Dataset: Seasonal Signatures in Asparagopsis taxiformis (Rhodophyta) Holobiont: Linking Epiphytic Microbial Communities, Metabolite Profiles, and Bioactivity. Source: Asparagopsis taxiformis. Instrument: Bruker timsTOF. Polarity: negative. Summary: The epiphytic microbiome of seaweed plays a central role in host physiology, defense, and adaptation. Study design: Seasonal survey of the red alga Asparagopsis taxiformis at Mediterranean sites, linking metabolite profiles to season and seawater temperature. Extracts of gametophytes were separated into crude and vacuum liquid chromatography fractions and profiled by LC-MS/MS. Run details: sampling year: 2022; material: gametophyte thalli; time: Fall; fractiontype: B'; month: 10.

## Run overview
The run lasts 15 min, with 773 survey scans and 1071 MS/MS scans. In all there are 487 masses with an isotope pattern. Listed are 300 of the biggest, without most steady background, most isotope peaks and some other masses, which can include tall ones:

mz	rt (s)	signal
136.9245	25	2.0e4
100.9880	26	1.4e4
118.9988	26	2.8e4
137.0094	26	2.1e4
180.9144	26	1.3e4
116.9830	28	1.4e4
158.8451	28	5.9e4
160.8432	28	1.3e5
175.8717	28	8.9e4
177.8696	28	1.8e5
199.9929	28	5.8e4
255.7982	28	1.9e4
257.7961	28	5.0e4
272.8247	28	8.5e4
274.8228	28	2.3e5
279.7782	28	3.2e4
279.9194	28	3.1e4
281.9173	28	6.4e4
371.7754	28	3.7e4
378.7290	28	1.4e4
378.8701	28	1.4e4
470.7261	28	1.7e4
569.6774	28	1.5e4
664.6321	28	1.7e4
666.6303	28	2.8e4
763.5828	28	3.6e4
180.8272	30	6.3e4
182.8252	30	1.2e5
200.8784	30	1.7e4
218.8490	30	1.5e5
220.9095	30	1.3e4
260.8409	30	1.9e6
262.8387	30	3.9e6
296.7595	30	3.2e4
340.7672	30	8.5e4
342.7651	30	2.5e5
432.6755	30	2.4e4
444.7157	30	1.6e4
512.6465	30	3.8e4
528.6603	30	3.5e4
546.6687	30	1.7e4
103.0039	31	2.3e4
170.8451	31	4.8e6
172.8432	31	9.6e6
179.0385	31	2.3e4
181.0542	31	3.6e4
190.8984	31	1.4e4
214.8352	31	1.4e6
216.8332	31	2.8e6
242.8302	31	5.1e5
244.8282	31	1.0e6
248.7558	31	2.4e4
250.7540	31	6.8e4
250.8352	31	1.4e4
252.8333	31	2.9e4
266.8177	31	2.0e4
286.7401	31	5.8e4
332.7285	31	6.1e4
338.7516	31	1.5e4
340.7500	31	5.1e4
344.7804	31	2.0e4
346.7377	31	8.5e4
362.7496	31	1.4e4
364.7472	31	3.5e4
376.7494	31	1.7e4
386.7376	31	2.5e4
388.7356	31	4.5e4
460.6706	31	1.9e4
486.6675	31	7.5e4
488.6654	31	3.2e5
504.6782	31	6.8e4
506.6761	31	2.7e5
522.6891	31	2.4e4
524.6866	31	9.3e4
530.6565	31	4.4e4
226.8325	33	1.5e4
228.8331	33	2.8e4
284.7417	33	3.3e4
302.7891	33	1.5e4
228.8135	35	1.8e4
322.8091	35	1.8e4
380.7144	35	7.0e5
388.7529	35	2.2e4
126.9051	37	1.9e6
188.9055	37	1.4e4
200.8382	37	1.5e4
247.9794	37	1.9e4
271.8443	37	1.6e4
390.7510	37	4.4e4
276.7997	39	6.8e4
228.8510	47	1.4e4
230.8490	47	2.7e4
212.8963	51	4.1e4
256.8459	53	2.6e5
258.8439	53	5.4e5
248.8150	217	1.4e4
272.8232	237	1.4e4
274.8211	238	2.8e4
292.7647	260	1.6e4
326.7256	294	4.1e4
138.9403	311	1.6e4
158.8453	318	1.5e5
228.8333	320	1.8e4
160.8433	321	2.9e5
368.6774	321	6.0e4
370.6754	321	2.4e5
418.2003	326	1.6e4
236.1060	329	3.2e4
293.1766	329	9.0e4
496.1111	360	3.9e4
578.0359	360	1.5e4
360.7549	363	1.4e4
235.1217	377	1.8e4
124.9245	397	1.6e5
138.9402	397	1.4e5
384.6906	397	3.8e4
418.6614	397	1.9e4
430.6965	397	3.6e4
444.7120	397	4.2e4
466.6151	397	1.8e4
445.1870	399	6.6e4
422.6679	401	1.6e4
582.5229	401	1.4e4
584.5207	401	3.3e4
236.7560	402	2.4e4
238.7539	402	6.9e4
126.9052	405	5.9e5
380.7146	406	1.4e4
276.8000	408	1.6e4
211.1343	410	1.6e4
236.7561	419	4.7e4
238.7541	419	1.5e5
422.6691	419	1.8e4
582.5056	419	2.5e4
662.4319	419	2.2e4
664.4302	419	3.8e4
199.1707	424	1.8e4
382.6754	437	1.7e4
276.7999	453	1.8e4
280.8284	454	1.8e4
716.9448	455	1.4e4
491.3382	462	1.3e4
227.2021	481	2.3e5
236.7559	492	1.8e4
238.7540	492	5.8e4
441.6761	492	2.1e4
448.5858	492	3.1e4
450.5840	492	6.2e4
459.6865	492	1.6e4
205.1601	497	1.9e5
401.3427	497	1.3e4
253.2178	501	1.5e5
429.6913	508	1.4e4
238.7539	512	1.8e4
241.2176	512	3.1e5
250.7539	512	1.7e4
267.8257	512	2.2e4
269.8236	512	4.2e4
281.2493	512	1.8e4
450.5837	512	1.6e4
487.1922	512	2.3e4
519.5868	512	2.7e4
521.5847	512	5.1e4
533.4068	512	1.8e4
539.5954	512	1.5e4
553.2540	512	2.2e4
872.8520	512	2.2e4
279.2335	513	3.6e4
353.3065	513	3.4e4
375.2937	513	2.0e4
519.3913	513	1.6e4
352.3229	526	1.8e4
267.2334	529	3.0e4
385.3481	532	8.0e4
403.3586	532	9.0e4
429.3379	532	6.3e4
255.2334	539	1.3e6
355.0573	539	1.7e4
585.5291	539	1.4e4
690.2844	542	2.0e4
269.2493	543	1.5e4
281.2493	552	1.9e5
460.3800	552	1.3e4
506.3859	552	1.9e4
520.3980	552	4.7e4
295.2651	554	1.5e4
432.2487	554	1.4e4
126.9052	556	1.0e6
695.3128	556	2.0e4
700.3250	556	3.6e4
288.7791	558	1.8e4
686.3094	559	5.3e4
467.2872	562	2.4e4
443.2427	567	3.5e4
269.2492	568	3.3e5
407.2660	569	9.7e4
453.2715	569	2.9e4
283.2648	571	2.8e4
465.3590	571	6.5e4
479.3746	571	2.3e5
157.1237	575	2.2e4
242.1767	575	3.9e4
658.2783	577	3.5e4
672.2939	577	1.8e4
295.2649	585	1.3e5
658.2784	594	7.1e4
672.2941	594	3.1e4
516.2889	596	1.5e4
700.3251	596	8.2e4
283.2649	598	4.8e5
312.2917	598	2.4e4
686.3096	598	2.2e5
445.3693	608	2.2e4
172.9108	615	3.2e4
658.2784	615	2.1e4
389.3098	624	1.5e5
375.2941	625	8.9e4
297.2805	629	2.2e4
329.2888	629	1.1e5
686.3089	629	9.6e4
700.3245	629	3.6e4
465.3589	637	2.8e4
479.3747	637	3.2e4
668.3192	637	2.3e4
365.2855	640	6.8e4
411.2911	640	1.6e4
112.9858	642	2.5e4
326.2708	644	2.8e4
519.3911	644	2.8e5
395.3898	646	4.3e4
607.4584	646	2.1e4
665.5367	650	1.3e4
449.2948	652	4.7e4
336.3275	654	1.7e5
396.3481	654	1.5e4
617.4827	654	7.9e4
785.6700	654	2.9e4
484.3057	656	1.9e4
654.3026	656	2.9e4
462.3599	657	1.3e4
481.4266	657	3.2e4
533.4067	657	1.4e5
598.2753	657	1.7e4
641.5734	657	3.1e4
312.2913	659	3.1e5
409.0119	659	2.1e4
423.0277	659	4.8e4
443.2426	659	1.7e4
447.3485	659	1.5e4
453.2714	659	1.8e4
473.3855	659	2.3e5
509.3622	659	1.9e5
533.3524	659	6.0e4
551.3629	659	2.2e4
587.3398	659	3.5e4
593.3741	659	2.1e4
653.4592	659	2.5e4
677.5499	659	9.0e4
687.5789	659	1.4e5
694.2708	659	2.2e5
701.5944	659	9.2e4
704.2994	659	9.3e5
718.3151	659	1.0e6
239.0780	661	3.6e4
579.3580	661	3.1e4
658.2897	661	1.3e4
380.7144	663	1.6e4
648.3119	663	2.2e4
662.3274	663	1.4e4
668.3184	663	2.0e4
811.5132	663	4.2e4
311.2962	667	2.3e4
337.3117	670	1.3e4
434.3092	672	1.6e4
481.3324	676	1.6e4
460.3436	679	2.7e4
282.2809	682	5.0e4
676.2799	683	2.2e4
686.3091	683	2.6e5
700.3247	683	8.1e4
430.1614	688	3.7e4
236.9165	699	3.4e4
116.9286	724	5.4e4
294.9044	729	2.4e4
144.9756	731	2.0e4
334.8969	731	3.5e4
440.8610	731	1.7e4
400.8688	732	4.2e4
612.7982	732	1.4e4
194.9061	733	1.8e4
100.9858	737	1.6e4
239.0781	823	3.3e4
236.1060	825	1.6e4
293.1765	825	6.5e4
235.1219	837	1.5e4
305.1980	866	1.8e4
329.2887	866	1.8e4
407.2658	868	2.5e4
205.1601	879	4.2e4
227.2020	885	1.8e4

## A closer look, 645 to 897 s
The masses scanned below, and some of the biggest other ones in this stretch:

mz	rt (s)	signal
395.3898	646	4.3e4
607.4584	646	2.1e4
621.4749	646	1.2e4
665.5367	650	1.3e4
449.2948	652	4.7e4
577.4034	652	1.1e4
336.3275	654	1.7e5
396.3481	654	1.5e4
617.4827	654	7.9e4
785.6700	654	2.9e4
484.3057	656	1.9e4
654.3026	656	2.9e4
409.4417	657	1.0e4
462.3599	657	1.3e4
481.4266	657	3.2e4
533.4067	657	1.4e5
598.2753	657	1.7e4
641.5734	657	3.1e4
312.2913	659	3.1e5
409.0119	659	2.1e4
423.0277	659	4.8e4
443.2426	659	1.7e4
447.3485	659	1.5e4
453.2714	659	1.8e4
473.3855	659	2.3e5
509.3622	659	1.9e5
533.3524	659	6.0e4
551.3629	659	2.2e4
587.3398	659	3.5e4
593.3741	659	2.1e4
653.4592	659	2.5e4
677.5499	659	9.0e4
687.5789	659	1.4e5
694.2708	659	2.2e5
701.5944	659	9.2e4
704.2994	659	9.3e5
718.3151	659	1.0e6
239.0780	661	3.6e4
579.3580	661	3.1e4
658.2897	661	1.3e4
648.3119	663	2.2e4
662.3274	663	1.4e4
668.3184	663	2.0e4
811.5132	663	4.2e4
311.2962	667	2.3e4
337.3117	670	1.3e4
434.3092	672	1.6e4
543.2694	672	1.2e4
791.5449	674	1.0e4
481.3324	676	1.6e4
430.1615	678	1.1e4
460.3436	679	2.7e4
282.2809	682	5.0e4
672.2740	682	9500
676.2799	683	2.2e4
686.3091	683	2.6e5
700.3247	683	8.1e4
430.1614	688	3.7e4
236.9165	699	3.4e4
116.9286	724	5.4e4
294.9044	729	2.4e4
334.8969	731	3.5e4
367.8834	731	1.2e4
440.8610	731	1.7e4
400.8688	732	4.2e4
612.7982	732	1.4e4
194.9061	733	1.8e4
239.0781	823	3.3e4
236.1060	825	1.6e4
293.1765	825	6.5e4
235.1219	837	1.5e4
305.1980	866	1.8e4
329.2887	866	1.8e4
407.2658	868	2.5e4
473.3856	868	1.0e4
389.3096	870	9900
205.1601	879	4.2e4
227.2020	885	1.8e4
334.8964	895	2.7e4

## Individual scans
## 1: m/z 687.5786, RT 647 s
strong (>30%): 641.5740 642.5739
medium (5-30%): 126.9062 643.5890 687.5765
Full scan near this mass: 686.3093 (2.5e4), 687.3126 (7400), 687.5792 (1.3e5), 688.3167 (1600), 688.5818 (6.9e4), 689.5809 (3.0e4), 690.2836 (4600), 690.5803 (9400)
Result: Likely inorganic or metal-containing ion. (p = 0.80)

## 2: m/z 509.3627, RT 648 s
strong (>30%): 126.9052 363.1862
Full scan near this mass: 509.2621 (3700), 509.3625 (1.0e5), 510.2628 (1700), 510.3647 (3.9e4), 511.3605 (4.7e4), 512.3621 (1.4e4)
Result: Best ion formula, uncertain: C27H54ClO6-. Another ion of the same compound would help confirm this. Much of the strong signal is not assigned to this ion.

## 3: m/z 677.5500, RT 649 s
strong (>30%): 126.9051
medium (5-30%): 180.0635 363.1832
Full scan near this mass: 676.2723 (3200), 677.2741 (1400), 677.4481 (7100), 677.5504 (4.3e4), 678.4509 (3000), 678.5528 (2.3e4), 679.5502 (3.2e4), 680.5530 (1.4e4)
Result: Best ion formula, uncertain: C39H78ClO6-. Another ion of the same compound would help confirm this. Much of the strong signal is not assigned to this ion.

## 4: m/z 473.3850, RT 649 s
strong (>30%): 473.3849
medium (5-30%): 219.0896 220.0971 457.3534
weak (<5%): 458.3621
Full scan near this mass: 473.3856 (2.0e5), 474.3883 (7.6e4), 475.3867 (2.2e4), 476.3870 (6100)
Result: Composition C27H53O6-; not identified further. A better scan would help confirm this. (p = 0.92).
Fragment ions: m/z 473.3849 C27H53O6- precursor; m/z 457.3534 C26H49O6- (CH4 lost)

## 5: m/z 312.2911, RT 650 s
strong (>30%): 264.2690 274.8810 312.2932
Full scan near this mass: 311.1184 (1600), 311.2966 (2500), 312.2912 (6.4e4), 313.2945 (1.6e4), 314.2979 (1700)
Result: C19H38NO2-; most likely C19H39NO2 as [M-H]-. No structure assigned.

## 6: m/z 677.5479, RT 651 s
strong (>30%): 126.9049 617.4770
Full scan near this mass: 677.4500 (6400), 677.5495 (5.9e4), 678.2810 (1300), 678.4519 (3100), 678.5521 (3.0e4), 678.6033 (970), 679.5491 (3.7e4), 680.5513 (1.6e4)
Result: Likely inorganic or metal-containing ion. A better scan would help confirm this. (p = 0.78)

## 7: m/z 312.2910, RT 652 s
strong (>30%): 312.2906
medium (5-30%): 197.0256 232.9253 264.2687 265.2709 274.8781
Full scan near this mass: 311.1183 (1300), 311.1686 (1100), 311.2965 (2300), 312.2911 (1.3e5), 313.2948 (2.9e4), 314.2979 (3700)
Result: Composition C19H38NO2-; not identified further.

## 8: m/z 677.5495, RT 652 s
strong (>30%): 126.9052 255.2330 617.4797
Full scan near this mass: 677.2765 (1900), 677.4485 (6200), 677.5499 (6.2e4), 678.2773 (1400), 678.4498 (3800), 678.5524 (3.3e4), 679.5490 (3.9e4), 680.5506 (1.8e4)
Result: Likely inorganic or metal-containing ion. A better scan would help confirm this. (p = 0.78)

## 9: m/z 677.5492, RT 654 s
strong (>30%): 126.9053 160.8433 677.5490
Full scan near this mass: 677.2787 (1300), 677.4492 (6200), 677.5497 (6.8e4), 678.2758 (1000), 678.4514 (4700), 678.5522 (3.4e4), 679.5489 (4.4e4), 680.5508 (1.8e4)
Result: Best ion formula, uncertain: C39H78ClO6-. Another ion of the same compound would help confirm this. Much of the strong signal is not assigned to this ion.

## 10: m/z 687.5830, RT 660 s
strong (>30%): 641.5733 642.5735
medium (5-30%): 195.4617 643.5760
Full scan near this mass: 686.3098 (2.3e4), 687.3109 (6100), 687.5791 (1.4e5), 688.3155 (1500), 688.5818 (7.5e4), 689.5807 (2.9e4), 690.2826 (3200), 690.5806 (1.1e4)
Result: Comes out with scan 3, and together they fit one molecule, C39H78O6, as [M+Cl]- there and [M+HCOO]- here. From this scan alone: Likely inorganic or metal-containing ion. (p = 0.80)

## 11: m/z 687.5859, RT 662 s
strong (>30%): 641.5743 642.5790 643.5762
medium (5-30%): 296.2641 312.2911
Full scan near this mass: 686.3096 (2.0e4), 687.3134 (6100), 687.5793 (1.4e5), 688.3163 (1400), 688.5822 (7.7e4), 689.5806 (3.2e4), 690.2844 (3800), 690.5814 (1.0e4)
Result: This mass peaks at the same time as that of scan 3, and together they fit one molecule, C39H78O6, as [M+Cl]- there and [M+HCOO]- here. Without that clue: Likely inorganic or metal-containing ion. (p = 0.80)

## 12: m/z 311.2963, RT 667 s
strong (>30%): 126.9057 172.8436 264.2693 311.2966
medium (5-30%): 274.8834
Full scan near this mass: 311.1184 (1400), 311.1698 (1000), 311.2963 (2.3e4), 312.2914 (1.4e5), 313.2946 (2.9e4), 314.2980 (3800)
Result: Best ion formula, uncertain: C20H39O2-. A better scan would help confirm this. Much of the strong signal is not assigned to this ion.

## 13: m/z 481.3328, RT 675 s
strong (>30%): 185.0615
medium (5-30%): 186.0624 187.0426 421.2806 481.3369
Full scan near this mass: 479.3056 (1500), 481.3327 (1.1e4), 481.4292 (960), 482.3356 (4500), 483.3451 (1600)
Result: C31H45O4-; most likely C31H46O4 as [M-H]-. No structure assigned. (p = 0.73). Class: Prenol lipids.
Candidates for C31H46O4 [M-H]-, with the chance of each: 0.15 CC1=C(C=CC(C)(CCCC(C)CCCC(C)CCCC(C)C)OO)C(=O)c2ccccc2C1=O; 0.85 not listed
Fragment ions: m/z 481.3369 C31H45O4- precursor; m/z 185.0615 C12H9O2-

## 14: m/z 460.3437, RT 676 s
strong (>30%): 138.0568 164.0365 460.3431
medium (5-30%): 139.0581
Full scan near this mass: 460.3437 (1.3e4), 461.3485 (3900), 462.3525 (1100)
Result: Best ion formula, uncertain: C28H46NO4-. (p = 0.54).
Candidates for C28H47NO4 [M-H]-, with the chance of each: 0.45 CC(=CCOC(=O)CCC1=C(C)C(O)=NC1=O)CCCC(C)CCCC(C)CCCC(C)C; 0.55 not listed
Fragment ions: m/z 460.3431 C28H46NO4- precursor; m/z 138.0568 C7H8NO2-

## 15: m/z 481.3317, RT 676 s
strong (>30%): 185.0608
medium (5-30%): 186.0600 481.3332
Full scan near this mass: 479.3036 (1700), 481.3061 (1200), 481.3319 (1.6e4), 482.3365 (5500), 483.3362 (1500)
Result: C31H45O4-; most likely C31H46O4 as [M-H]-. No structure assigned. (p = 0.79).
Fragment ions: m/z 481.3332 C31H45O4- precursor; m/z 185.0608 C12H9O2-

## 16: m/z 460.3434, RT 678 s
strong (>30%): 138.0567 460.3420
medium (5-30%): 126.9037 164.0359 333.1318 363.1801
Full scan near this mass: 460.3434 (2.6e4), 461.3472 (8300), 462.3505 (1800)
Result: C28H46NO4-; most likely C28H47NO4 as [M-H]-. No structure assigned. (p = 0.72).
Candidates for C28H47NO4 [M-H]-, with the chance of each: 0.28 CC(=CCOC(=O)CCC1=C(C)C(O)=NC1=O)CCCC(C)CCCC(C)CCCC(C)C; 0.72 not listed
Fragment ions: m/z 460.3420 C28H46NO4- precursor; m/z 164.0359 C8H6NO3-; m/z 138.0567 C7H8NO2-

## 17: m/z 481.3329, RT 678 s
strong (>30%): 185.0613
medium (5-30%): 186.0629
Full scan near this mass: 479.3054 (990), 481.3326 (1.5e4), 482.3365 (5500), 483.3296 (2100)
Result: C31H45O4-; most likely C31H46O4 as [M-H]-. No structure assigned. (p = 0.79).
Fragment ions: m/z 185.0613 C12H9O2-

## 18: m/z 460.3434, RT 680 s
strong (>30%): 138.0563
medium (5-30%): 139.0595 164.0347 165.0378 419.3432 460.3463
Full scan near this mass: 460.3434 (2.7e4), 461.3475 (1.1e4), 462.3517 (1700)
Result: Best ion formula, uncertain: C28H46NO4-. (p = 0.54).
Candidates for C28H47NO4 [M-H]-, with the chance of each: 0.45 CC(=CCOC(=O)CCC1=C(C)C(O)=NC1=O)CCCC(C)CCCC(C)CCCC(C)C; 0.55 not listed
Fragment ions: m/z 460.3463 C28H46NO4- precursor; m/z 164.0347 C8H6NO3-; m/z 138.0563 C7H8NO2-

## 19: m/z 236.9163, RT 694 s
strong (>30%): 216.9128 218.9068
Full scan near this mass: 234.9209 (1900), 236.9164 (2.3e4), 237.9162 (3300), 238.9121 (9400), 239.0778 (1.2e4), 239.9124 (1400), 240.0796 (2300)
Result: Likely inorganic or metal-containing ion. A better scan would help confirm this. (p = 0.78)

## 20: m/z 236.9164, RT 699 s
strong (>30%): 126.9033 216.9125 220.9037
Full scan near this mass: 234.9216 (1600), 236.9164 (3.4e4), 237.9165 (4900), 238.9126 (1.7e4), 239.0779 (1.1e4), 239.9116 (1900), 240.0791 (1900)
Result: Likely inorganic or metal-containing ion. A better scan would help confirm this. (p = 0.78)

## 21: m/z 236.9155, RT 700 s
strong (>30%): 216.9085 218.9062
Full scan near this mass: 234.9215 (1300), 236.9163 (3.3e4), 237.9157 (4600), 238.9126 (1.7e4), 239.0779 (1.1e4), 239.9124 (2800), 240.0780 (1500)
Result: Likely inorganic or metal-containing ion. A better scan would help confirm this. (p = 0.78)

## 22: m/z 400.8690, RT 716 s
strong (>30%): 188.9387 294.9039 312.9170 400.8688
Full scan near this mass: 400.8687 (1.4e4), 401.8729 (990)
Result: Likely inorganic or metal-containing ion. (p = 0.80)

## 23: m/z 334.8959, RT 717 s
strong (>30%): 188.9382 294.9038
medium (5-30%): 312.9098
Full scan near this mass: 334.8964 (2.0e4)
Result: Likely inorganic or metal-containing ion. (p = 0.80)

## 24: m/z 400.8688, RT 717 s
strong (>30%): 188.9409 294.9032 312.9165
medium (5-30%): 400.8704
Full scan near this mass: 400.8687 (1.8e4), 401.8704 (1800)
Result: Likely inorganic or metal-containing ion. (p = 0.80)

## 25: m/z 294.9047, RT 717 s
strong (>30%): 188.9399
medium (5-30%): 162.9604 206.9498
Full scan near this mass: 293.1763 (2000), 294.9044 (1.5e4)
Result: Likely inorganic or metal-containing ion. (p = 0.80)

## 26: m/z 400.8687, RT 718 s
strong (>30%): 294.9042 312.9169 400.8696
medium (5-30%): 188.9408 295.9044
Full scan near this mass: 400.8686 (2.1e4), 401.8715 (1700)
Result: Likely inorganic or metal-containing ion. (p = 0.80)

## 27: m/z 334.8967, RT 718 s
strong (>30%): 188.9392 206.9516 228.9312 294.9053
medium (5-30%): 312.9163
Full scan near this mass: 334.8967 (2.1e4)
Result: Likely inorganic or metal-containing ion. (p = 0.80)

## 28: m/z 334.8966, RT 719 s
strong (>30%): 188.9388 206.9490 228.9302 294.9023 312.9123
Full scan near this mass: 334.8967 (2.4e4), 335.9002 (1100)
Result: Likely inorganic or metal-containing ion. (p = 0.80)

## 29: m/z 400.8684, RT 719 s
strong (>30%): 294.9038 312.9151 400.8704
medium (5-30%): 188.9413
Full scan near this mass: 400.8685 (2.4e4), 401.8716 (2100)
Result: Likely inorganic or metal-containing ion. (p = 0.80)

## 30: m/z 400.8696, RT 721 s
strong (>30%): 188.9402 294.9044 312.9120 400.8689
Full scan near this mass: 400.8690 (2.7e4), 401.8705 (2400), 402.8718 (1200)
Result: Likely inorganic or metal-containing ion. (p = 0.80)

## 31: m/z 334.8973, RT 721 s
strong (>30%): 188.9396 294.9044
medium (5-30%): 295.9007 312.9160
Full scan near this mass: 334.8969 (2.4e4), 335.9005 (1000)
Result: Likely inorganic or metal-containing ion. (p = 0.80)

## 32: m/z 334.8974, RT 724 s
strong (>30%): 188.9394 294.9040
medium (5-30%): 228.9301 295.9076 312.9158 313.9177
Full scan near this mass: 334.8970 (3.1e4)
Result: Likely inorganic or metal-containing ion. (p = 0.80)

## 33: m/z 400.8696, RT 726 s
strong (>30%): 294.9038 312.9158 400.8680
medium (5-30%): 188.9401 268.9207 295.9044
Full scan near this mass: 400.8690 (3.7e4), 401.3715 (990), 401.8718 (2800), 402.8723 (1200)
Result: Likely inorganic or metal-containing ion. (p = 0.80)

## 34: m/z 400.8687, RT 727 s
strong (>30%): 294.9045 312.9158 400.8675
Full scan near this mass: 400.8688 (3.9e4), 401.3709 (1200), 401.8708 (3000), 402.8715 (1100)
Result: Likely inorganic or metal-containing ion. A better scan would help confirm this. (p = 0.78)

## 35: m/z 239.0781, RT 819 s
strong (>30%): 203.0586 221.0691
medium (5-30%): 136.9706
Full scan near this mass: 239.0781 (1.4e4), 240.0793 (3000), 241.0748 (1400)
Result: Composition C8H15O8-; not identified further. A better scan would help confirm this.

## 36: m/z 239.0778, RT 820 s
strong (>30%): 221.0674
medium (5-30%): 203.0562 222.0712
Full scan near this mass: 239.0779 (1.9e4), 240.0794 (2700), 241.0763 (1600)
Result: C8H15O8-; most likely C8H16O8 as [M-H]-. No structure assigned. A better scan would help confirm this. (p = 0.78).
Fragment ions: m/z 221.0674 C8H13O7- (H2O lost); m/z 203.0562 C8H11O6- (2 H2O lost)

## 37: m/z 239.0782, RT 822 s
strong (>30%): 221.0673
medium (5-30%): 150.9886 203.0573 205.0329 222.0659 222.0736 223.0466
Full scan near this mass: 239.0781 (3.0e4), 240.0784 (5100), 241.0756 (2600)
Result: C8H15O8-; most likely C8H16O8 as [M-H]-. No structure assigned. A better scan would help confirm this. (p = 0.77).
Fragment ions: m/z 223.0466 C7H11O8- (CH4 lost); m/z 221.0673 C8H13O7- (H2O lost)

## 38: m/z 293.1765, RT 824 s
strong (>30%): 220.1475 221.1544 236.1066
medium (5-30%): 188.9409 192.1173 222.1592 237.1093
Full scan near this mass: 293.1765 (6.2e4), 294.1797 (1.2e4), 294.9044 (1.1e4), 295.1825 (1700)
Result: Tentatively CC(C)(C)C1=CC(O)(CCC(=O)O)C=C(C(C)(C)C)C1=O or a related isomer (C17H26O4, [M-H]-). (p = 0.51).
Candidates for C17H26O4 [M-H]-, with the chance of each: 0.34 CC(C)(C)C1=CC(O)(CCC(=O)O)C=C(C(C)(C)C)C1=O; 0.10 2-(3,5-ditert-butyl-4-hydroxyphenoxy)propanoic acid, CC(Oc1cc(C(C)(C)C)c(O)c(C(C)(C)C)c1)C(=O)O; 0.56 not listed
Fragment ions: m/z 221.1544 C14H21O2- (C3H4O2 lost); m/z 220.1475 C14H20O2-•

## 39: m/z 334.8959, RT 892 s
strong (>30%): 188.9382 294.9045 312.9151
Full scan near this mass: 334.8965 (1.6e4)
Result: Likely inorganic or metal-containing ion. A better scan would help confirm this. (p = 0.78)

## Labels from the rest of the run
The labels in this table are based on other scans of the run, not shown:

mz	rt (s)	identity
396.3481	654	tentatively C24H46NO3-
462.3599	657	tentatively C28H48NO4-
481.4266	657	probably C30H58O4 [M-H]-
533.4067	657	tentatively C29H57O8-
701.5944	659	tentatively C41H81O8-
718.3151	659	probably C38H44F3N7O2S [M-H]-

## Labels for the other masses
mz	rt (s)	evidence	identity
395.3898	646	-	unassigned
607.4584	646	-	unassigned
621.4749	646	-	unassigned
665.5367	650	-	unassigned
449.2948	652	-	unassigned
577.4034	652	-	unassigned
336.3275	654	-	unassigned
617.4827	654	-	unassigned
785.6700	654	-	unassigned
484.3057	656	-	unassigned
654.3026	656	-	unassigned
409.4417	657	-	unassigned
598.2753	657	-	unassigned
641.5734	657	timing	probably [M-H]- of the molecule that gives 677.5499 (tentatively C39H78O6)
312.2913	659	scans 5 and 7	probably C19H39NO2 [M-H]-
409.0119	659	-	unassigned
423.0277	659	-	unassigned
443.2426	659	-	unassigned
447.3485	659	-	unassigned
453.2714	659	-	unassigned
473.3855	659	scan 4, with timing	probably [M-H]- of the molecule that gives 533.4067 (tentatively C27H54O6)
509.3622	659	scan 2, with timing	probably [M+Cl]- of the molecule that gives 533.4067 (tentatively C27H54O6)
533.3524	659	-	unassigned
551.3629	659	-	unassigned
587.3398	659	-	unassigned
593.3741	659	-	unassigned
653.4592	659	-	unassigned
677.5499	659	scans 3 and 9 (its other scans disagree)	tentatively C39H78ClO6- (the spectrum may be mixed), which with 641.5734 and 687.5789 fits [M+Cl]- of C39H78O6
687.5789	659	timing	probably [M+HCOO]- of the molecule that gives 677.5499 (tentatively C39H78O6)
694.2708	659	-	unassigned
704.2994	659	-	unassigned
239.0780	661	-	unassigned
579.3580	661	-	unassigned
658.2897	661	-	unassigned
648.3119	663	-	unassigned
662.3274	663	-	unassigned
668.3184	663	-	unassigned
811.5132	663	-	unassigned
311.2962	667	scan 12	tentatively C20H39O2- (the spectrum may be mixed)
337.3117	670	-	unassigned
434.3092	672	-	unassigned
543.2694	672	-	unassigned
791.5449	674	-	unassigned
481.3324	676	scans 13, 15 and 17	probably C31H46O4 [M-H]-
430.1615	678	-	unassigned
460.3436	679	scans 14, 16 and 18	probably C28H47NO4 [M-H]-
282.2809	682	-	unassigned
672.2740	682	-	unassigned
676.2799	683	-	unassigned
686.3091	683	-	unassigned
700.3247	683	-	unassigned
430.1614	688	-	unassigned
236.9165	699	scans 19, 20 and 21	probably an inorganic or metal-containing ion
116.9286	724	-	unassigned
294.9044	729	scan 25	probably an inorganic or metal-containing ion
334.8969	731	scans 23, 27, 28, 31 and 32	probably an inorganic or metal-containing ion
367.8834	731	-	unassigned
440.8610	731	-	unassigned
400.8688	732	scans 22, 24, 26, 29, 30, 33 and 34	probably an inorganic or metal-containing ion
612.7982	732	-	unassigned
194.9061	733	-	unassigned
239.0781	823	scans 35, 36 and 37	probably C8H16O8 [M-H]-
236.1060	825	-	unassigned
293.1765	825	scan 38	tentatively CC(C)(C)C1=CC(O)(CCC(=O)O)C=C(C(C)(C)C)C1=O or an isomer, C17H26O4 [M-H]-, usually a lab contaminant
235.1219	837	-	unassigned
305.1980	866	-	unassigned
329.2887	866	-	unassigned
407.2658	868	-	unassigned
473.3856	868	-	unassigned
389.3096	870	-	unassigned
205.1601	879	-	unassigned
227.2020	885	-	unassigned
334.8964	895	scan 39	probably an inorganic or metal-containing ion

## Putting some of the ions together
- At 657 s, 3 masses probably come from one molecule, C27H54O6: 533.4067 [M+CH3COO]-, 473.3855 [M-H]- and 509.3622 [M+Cl]-.
- At 659 s, 3 masses probably come from one molecule, C39H78O6: 677.5499 [M+Cl]-, 641.5734 [M-H]- and 687.5789 [M+HCOO]-.